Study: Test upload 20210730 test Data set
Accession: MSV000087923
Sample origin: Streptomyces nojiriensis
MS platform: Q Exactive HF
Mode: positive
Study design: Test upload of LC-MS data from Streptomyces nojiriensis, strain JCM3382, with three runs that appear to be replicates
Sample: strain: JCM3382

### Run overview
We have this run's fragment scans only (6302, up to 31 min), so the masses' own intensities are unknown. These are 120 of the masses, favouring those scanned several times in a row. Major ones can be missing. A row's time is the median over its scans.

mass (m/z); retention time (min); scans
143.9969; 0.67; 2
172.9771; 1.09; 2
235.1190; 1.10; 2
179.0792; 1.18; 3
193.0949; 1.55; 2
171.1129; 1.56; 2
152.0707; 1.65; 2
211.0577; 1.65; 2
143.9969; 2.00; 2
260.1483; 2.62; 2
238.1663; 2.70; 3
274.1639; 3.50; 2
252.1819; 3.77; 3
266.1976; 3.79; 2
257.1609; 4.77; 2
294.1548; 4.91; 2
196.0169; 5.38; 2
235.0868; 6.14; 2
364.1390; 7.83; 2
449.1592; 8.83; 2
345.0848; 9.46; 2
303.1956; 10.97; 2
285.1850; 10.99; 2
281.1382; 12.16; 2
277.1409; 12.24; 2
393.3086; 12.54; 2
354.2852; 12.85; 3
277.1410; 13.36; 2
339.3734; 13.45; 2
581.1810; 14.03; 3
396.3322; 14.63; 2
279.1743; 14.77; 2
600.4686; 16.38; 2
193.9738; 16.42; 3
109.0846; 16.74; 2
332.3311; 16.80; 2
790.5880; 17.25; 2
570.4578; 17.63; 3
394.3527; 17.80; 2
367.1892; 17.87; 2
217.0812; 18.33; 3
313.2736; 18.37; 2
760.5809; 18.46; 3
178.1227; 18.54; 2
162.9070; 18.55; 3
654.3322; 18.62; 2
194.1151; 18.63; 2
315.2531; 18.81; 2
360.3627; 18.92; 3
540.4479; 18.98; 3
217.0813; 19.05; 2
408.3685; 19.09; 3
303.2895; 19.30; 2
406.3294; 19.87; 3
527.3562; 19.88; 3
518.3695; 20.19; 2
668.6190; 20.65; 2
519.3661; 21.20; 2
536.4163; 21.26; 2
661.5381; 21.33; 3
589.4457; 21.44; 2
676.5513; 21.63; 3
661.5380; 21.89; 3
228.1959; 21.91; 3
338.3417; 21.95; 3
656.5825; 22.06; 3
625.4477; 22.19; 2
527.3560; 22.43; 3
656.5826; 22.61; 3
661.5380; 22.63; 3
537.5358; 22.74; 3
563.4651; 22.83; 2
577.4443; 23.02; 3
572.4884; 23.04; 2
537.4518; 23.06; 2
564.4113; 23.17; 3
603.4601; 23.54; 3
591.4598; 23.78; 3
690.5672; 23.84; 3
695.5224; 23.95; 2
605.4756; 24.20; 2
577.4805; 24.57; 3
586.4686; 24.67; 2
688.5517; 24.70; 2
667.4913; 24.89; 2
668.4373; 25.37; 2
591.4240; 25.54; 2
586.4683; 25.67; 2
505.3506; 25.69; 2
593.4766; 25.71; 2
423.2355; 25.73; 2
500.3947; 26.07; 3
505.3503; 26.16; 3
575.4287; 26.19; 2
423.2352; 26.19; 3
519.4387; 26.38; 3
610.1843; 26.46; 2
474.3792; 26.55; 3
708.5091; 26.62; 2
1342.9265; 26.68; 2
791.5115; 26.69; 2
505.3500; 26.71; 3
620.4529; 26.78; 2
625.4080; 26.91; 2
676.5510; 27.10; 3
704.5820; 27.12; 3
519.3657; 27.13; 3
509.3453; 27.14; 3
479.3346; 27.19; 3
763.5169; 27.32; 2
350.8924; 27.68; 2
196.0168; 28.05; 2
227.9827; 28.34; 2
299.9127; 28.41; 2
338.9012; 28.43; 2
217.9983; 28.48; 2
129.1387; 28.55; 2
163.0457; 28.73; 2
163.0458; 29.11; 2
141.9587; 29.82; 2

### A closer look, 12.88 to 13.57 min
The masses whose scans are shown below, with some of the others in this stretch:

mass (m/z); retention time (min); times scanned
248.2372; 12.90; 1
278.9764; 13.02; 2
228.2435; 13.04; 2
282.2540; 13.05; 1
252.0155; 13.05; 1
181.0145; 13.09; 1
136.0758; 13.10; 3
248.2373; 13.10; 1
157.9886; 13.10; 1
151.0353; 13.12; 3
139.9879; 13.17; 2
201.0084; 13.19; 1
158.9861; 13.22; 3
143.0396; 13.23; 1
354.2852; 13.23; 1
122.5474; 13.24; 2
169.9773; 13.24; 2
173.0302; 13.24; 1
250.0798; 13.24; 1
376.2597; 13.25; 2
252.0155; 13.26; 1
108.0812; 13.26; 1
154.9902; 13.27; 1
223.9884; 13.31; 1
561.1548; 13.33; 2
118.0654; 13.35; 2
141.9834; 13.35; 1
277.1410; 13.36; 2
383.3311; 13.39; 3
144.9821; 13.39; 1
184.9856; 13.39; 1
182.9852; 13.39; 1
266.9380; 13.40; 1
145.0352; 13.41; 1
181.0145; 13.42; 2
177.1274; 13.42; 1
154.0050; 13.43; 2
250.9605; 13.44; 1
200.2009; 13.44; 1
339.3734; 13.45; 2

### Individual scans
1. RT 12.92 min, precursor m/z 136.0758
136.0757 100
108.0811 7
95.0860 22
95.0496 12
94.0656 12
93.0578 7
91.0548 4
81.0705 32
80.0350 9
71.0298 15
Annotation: The ion is C8H10NO+. (p = 0.96).
Fragment ions: 81.0705 C6H9+ (C2HNO lost); 91.0548 C7H7+ (CH3NO lost); 93.0578 C6H7N+•; 94.0656 C6H8N+ (C2H2O lost); 95.0496 C6H7O+ (C2H3N lost); 108.0811 C7H10N+ (CO lost); 136.0757 C8H10NO+ (precursor)

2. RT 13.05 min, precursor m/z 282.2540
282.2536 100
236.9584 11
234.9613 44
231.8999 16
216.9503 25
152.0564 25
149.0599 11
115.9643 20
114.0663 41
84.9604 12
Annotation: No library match. No formula scored well. Low-mass fragments fit 114.0663 C4H8N3O+.

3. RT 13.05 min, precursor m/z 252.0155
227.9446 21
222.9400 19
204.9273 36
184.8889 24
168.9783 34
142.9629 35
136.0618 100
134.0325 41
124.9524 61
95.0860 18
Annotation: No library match. No formula scored well.

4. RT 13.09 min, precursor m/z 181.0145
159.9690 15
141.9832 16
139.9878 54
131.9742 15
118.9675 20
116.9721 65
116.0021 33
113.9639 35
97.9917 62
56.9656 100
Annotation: Likely inorganic or metal-containing ion. (p = 0.80)

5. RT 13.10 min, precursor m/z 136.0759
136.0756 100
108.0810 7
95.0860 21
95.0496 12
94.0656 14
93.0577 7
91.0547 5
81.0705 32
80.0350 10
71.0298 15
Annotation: The ion is C8H10NO+. (p = 0.96).
Fragment ions: 81.0705 C6H9+ (C2HNO lost); 91.0547 C7H7+ (CH3NO lost); 93.0577 C6H7N+•; 94.0656 C6H8N+ (C2H2O lost); 95.0496 C6H7O+ (C2H3N lost); 108.0810 C7H10N+ (CO lost); 136.0756 C8H10NO+ (precursor)

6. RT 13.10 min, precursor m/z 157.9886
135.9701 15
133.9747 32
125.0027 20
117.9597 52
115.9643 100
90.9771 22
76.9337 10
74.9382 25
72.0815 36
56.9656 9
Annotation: Likely inorganic or metal-containing ion. (p = 0.80)

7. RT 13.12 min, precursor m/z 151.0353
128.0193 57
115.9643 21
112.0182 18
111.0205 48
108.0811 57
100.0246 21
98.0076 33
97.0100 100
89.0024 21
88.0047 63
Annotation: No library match. No formula scored well.

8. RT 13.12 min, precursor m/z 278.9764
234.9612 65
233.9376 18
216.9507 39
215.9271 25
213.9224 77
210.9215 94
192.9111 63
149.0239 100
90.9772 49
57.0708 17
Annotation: Likely inorganic or metal-containing ion. (p = 0.80)

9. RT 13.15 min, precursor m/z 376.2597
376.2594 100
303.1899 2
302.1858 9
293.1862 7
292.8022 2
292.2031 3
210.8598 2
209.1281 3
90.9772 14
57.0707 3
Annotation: Tentative composition C21H34N3O3+.

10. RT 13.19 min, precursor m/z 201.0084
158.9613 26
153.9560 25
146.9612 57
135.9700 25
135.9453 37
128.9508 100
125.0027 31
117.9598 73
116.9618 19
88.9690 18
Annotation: Likely inorganic or metal-containing ion. (p = 0.80)

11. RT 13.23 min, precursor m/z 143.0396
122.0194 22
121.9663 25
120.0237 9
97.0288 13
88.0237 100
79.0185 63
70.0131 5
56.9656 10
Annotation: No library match. No formula scored well.

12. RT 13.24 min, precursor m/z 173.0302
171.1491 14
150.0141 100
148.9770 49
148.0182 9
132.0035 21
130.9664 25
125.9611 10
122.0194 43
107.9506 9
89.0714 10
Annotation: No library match. No formula scored well.

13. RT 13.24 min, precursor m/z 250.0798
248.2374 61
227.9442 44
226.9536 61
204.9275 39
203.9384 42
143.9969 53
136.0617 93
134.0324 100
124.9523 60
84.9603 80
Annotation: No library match. No formula scored well.

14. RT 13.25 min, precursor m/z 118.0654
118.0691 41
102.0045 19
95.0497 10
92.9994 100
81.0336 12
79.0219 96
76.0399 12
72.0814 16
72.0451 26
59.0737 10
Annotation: Tentative composition C8H8N+. Another ion of the same compound would help confirm this. Much of the strong signal is not assigned to this ion.

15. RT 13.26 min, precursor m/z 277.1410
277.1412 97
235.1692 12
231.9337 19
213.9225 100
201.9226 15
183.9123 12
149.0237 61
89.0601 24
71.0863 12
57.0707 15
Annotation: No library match. No formula scored well. Low-mass fragments fit 89.0601 C4H9O2+. Often a marker: 89.0601 (polyethylene glycol unit); isomers are possible.

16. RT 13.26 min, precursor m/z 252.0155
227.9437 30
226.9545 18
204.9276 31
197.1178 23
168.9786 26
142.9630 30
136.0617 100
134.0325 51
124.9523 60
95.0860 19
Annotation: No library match. No formula scored well.

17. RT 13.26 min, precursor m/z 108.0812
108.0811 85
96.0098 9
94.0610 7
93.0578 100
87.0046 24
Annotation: [M+H]+ of C7H9N; probably N-Methylaniline, CNc1ccccc1 or a near isomer. (p = 0.83).
Chance of each structure for C7H9N [M+H]+: N-Methylaniline, CNc1ccccc1 (0.29); something else (0.71)
Fragment ions: 93.0578 C6H7N+•; 108.0811 C7H10N+ (precursor)

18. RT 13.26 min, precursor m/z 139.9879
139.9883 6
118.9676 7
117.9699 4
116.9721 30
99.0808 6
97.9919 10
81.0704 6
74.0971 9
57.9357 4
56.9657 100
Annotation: Likely inorganic or metal-containing ion. (p = 0.80)

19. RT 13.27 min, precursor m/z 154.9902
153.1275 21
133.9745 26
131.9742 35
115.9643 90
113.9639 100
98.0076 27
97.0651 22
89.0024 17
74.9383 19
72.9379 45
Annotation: Likely inorganic or metal-containing ion. (p = 0.80)

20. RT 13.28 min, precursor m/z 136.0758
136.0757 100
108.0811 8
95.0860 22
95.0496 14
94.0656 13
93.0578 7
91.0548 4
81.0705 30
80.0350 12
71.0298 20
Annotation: The ion is C8H10NO+. (p = 0.96).
Fragment ions: 81.0705 C6H9+ (C2HNO lost); 91.0548 C7H7+ (CH3NO lost); 93.0578 C6H7N+•; 94.0656 C6H8N+ (C2H2O lost); 95.0496 C6H7O+ (C2H3N lost); 108.0811 C7H10N+ (CO lost); 136.0757 C8H10NO+ (precursor)

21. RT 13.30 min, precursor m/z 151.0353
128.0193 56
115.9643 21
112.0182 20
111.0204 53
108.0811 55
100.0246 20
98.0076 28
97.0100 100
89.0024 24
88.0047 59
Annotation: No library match. No formula scored well.

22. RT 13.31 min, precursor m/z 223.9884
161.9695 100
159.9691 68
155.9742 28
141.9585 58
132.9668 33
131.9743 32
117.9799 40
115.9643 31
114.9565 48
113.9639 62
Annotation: Likely inorganic or metal-containing ion. (p = 0.80)

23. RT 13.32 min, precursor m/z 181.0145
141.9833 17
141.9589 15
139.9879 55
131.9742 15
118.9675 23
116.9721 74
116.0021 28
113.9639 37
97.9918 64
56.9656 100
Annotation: Likely inorganic or metal-containing ion. (p = 0.80)

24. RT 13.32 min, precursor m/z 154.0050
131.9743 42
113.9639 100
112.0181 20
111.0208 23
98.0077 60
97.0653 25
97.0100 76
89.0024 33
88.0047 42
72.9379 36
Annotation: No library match. No formula scored well.

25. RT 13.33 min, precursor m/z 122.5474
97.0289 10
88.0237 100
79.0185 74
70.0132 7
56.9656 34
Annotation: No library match. No formula scored well.

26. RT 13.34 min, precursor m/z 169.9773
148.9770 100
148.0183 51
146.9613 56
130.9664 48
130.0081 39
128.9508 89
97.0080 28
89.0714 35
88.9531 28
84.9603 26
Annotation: Likely inorganic or metal-containing ion. This scan alone may not settle the call. (p = 0.78)

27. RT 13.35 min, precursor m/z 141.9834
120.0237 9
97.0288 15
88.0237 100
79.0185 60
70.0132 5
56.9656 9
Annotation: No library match. No formula scored well. Low-mass fragments fit 79.0185 C5H3O+.

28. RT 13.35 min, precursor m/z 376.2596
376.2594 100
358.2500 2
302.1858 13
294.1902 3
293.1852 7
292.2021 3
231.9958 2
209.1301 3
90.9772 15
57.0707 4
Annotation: Tentative composition C21H34N3O3+.

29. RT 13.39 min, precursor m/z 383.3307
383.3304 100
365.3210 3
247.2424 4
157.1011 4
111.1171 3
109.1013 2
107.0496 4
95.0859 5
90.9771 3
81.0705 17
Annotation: The ion is C27H43O+. (p = 0.99).
Chance of each structure: 3,5-cholestadien-7-one, CC(C)CCCC(C)C1CCC2C3C(=O)C=C4C=CCCC4(C)C3CCC12C as [M+H]+ (0.41); CC(C)CCCC(C)C1CCC2C3=CC=C4CC(=O)CCC4(C)C3CCC21C as [M+H]+ (0.13); CC(C)CCCC(C)C1CCC2C3C(C=O)=C4C=CCCC4(C)C3CCC12C as [M+H]+ (0.09); 7-Oxocholesterol, CC(C)CCCC(C)C1CCC2C3C(=O)C=C4CC(O)CCC4(C)C3CCC12C as [M+H-H2O]+ (0.05); CC(C)CCCC(C)C1CCC2C3CC(=O)C4=CC=CCC4(C)C3CCC12C as [M+H]+ (0.04); something else (0.28)
Fragment ions: 81.0705 C6H9+; 95.0859 C7H11+; 107.0496 C7H7O+; 109.1013 C8H13+; 111.1171 C8H15+; 157.1011 C12H13+; 247.2424 C18H31+ (C9H12O lost); 365.3210 C27H41+ (H2O lost); 383.3304 C27H43O+ (precursor)

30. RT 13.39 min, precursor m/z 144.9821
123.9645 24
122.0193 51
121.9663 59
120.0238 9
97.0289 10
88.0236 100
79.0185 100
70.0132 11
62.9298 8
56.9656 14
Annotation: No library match. No formula scored well.

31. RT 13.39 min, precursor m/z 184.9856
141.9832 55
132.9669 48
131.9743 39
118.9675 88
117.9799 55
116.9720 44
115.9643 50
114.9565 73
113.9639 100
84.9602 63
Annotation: Likely inorganic or metal-containing ion. (p = 0.80)

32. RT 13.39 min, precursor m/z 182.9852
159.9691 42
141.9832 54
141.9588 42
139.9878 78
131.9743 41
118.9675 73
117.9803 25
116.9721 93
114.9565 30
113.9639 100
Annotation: Likely inorganic or metal-containing ion. (p = 0.80)

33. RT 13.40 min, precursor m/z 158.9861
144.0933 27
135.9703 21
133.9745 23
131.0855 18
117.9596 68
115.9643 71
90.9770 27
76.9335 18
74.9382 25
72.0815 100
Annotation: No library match. No formula scored well.

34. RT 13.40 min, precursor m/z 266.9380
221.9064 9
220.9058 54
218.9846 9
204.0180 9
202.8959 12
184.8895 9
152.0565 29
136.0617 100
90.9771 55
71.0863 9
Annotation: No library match. No formula scored well.

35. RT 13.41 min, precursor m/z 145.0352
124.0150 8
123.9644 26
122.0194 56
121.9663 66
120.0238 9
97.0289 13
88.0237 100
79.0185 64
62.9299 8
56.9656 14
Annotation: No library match. No formula scored well.

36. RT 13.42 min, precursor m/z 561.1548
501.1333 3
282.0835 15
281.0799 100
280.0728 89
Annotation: Tentative composition C34H25O8+.

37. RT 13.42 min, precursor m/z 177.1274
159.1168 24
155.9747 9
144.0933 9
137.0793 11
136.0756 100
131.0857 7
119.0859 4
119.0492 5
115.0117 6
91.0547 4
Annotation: C12H17O+; most likely C12H16O as [M+H]+. No structure assigned. Much of the strong signal is not assigned to this ion.

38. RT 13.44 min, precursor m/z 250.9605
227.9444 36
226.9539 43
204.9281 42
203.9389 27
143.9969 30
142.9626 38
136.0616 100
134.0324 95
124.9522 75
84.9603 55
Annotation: Likely inorganic or metal-containing ion. (p = 0.80)

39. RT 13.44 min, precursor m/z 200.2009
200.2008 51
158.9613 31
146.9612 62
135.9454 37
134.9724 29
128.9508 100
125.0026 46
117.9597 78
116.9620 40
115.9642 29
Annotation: Tentative composition C12H26NO+. This spectrum alone may not be enough to confirm it. Much of the strong signal is not assigned to this ion.

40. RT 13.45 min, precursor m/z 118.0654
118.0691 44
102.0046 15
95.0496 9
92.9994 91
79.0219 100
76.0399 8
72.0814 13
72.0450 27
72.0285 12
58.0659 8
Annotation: Tentative composition C8H8N+. Another ion of the same compound would help confirm this. Much of the strong signal is not assigned to this ion.

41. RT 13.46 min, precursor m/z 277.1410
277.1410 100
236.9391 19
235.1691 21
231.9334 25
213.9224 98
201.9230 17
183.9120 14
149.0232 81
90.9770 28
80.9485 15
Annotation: Tentative composition C14H22NaO4+. This spectrum alone may not be enough to confirm it. Much of the strong signal is not assigned to this ion.

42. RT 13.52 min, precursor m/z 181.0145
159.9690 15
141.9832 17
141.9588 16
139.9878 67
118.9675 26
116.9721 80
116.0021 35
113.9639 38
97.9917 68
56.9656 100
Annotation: Likely inorganic or metal-containing ion. (p = 0.80)

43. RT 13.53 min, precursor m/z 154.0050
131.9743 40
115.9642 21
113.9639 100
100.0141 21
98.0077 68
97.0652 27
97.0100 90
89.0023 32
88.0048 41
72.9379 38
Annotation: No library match. No formula scored well.

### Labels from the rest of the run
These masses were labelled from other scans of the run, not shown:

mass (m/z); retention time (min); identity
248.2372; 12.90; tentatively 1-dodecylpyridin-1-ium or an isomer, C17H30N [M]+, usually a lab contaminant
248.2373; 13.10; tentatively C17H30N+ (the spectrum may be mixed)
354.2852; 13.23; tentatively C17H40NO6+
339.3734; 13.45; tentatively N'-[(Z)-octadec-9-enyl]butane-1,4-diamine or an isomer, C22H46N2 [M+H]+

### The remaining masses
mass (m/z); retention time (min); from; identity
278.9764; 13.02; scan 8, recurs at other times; probably an inorganic or metal-containing ion (perhaps background, or a peak's tail)
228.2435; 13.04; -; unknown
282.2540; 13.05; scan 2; unknown
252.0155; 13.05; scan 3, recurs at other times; unknown (perhaps background, or a peak's tail)
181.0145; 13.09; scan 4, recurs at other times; probably an inorganic or metal-containing ion (perhaps background, or a peak's tail)
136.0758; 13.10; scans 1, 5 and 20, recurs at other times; C8H10NO+ (perhaps background, or a peak's tail)
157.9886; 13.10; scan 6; probably an inorganic or metal-containing ion
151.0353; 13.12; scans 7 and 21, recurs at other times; unknown (perhaps background, or a peak's tail)
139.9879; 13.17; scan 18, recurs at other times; probably an inorganic or metal-containing ion (perhaps background, or a peak's tail)
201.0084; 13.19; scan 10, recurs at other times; probably an inorganic or metal-containing ion (perhaps background, or a peak's tail)
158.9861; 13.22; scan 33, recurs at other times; unknown (perhaps background, or a peak's tail)
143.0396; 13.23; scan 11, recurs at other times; unknown (perhaps background, or a peak's tail)
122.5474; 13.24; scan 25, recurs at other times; unknown (perhaps background, or a peak's tail)
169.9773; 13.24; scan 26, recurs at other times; probably an inorganic or metal-containing ion (perhaps background, or a peak's tail)
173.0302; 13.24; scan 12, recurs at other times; unknown (perhaps background, or a peak's tail)
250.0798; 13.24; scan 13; unknown
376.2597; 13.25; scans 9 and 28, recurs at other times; tentatively C21H34N3O3+ (perhaps background, or a peak's tail)
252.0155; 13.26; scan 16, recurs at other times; unknown (perhaps background, or a peak's tail)
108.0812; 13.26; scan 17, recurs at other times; likely N-Methylaniline or an isomer, C7H9N [M+H]+ (perhaps background, or a peak's tail)
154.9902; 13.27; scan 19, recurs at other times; probably an inorganic or metal-containing ion (perhaps background, or a peak's tail)
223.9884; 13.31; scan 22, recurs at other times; probably an inorganic or metal-containing ion (perhaps background, or a peak's tail)
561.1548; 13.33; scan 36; tentatively C34H25O8+
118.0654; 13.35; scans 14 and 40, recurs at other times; tentatively C8H8N+ (the spectrum may be mixed) (perhaps background, or a peak's tail)
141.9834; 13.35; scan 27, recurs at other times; unknown (perhaps background, or a peak's tail)
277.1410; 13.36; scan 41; tentatively C14H22NaO4+ (the spectrum may be mixed)
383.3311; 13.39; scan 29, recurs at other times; C27H43O+ (perhaps background, or a peak's tail)
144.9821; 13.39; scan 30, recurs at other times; unknown (perhaps background, or a peak's tail)
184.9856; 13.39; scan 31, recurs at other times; probably an inorganic or metal-containing ion (perhaps background, or a peak's tail)
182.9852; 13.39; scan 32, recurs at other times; probably an inorganic or metal-containing ion (perhaps background, or a peak's tail)
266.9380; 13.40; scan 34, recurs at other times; unknown (perhaps background, or a peak's tail)
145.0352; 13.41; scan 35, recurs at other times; unknown (perhaps background, or a peak's tail)
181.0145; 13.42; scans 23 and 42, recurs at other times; probably an inorganic or metal-containing ion (perhaps background, or a peak's tail)
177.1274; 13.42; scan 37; probably C12H16O [M+H]+ (the spectrum may be mixed)
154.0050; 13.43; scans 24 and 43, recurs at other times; unknown (perhaps background, or a peak's tail)
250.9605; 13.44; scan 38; probably an inorganic or metal-containing ion
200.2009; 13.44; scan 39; tentatively C12H26NO+ (the spectrum may be mixed)